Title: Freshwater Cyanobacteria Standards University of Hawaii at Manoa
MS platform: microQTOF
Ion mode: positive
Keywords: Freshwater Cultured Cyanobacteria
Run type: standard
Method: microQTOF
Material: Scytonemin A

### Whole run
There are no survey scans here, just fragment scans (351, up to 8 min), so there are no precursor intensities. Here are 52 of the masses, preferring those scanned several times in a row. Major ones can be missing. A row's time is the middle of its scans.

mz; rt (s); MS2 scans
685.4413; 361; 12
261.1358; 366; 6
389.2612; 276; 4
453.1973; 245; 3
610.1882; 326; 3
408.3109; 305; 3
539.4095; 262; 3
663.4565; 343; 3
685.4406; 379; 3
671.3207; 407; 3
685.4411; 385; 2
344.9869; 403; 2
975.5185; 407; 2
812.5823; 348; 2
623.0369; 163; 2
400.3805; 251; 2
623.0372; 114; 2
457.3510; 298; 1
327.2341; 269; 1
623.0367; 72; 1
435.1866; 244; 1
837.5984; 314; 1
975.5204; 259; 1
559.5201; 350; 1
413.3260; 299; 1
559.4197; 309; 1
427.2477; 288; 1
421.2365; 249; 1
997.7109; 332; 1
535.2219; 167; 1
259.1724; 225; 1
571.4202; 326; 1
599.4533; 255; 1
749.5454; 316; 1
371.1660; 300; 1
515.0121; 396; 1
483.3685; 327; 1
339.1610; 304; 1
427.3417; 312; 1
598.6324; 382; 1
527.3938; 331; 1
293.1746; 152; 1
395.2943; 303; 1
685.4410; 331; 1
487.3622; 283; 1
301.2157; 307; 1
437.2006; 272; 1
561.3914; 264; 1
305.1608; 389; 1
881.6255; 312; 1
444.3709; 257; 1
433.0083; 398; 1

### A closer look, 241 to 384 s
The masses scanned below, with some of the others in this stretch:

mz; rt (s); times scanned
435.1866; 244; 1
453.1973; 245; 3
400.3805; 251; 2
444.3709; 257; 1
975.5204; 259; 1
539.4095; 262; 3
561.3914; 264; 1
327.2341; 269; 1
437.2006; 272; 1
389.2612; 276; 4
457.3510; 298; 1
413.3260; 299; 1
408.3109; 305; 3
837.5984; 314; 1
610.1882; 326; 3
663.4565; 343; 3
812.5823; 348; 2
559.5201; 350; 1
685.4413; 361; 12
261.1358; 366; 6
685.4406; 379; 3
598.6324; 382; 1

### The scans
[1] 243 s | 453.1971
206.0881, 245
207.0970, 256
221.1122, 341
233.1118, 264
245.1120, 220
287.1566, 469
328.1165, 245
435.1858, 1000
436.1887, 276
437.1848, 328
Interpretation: Ion formula probably C26H30ClN2O3+.

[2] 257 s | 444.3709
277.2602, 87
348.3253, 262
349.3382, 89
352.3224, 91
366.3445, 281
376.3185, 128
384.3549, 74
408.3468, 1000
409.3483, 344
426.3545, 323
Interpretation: Ion formula probably C25H50NO5+.
Peak formulas, by exact mass: m/z 426.3545 C25H48NO4+ (loss of H2O) | m/z 408.3468 C25H46NO3+ (loss of 2 H2O) | m/z 352.3224 C22H42NO2+ (loss of C3H8O3) | m/z 348.3253 C23H42NO+

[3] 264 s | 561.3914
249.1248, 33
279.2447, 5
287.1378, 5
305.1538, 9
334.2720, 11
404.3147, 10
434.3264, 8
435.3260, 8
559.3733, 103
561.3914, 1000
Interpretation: Ranked ion formulas (unconfirmed): C32H53N2O6+, score 0.31. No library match.

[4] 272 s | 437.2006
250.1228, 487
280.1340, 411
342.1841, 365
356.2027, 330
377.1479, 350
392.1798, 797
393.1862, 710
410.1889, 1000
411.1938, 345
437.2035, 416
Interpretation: Likely formula C26H29ClN2O2 ([M+H]+, ion C26H30ClN2O2+).
Peak formulas, by exact mass: m/z 437.2035 C26H30ClN2O2+ (precursor) | m/z 410.1889 C25H29ClNO2+ (loss of HCN) | m/z 392.1798 C25H27ClNO+ (loss of CH3NO) | m/z 356.2027 C25H26NO+ (loss of CH4ClNO) | m/z 342.1841 C24H24NO+ (loss of C2H6ClNO) | m/z 280.1340 C18H18NO2+ | m/z 250.1228 C17H16NO+
Structure candidates for C26H29ClN2O2 [M+H]+, most likely first: 25% ambiguine E isonitrile, [C-]#[N+]C12C3OC3C(C)(C)c3[nH]c4cccc5c4c3C1(O)C(CC(Cl)C2(C)C=C)C5(C)C | 14% Fischambiguine B, [C-]#[N+]C12C(C)(C=C)C(Cl)CC3C(C)(C)c4cccc5[nH]c(c(c45)C31O)C(C)(C)C21CO1 | 9% [C-]#[N+]C12C(C)(C)C3OC3c3[nH]c4cccc5c4c3C1(O)C(CC(Cl)C2(C)C=C)C5(C)C | 52% none of these

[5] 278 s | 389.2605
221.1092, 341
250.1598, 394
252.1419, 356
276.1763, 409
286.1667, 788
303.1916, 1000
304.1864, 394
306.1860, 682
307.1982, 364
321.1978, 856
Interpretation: Ion formula probably C26H33N2O+. Some main peaks are unassigned, so the spectrum may be mixed.

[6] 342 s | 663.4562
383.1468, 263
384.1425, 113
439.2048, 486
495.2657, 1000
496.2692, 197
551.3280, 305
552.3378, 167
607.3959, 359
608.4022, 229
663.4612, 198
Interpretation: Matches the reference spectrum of Tris(2,4-di-tert-butylphenyl)phosphate. Formula C42H63O4P, ion [M+H]+, structure CC(C)(C)c1ccc(OP(=O)(Oc2ccc(C(C)(C)C)cc2C(C)(C)C)Oc2ccc(C(C)(C)C)cc2C(C)(C)C)c(C(C)(C)C)c1. Belongs to Organic acids and derivatives > Organic phosphoric acids and derivatives.
Peak formulas, by exact mass: m/z 663.4612 C42H64O4P+ (precursor) | m/z 607.3959 C38H56O4P+ (loss of C4H8) | m/z 551.3280 C34H48O4P+ | m/z 495.2657 C30H40O4P+ | m/z 439.2048 C26H32O4P+

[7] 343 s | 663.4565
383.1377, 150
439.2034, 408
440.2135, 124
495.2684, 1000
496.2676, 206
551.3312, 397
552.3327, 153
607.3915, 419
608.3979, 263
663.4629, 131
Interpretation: Level 2: Tris(2,4-di-tert-butylphenyl)phosphate | C42H63O4P | [M+H]+ | CC(C)(C)c1ccc(OP(=O)(Oc2ccc(C(C)(C)C)cc2C(C)(C)C)Oc2ccc(C(C)(C)C)cc2C(C)(C)C)c(C(C)(C)C)c1 Stereochemistry is not determined. (Organic acids and derivatives > Organic phosphoric acids and derivatives).
Peak formulas, by exact mass: m/z 607.3915 C38H56O4P+ (loss of C4H8) | m/z 551.3312 C34H48O4P+ | m/z 495.2684 C30H40O4P+ | m/z 439.2034 C26H32O4P+ | m/z 383.1377 C22H24O4P+

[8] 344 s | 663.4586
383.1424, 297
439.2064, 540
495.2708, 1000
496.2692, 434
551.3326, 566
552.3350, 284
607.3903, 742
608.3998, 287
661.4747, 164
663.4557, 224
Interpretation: C42H63O4P, seen as [M+H]+. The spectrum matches Tris(2,4-di-tert-butylphenyl)phosphate, CC(C)(C)c1ccc(OP(=O)(Oc2ccc(C(C)(C)C)cc2C(C)(C)C)Oc2ccc(C(C)(C)C)cc2C(C)(C)C)c(C(C)(C)C)c1 (MSI level 2). Class: Organic acids and derivatives > Organic phosphoric acids and derivatives.
Peak formulas, by exact mass: m/z 663.4557 C42H64O4P+ (precursor) | m/z 607.3903 C38H56O4P+ (loss of C4H8) | m/z 551.3326 C34H48O4P+ | m/z 439.2064 C26H32O4P+ | m/z 383.1424 C22H24O4P+

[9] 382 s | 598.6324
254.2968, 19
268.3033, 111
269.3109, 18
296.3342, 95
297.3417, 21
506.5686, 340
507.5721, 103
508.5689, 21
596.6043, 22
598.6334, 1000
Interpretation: Ion formula probably C42H80N+. Likely class: Benzene and substituted derivatives.
Peak formulas, by exact mass: m/z 598.6334 C42H80N+ (precursor) | m/z 506.5686 C35H72N+ (loss of C7H8)

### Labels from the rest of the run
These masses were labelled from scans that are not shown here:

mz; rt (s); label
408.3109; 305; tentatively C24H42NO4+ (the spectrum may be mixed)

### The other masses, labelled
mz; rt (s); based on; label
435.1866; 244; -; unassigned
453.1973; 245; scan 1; tentatively C26H30ClN2O3+
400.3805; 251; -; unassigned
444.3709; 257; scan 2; tentatively C25H50NO5+
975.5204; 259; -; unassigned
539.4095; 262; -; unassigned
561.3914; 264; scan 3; unassigned
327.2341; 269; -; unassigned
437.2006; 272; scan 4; probably C26H29ClN2O2 [M+H]+
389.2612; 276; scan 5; tentatively C26H33N2O+ (the spectrum may be mixed)
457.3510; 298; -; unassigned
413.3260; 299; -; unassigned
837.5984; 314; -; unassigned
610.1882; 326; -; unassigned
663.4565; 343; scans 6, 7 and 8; putatively Tris(2,4-di-tert-butylphenyl)phosphate, C42H63O4P [M+H]+, usually a lab contaminant
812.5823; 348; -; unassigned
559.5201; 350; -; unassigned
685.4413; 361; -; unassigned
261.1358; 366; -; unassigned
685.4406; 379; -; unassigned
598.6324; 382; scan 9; tentatively C42H80N+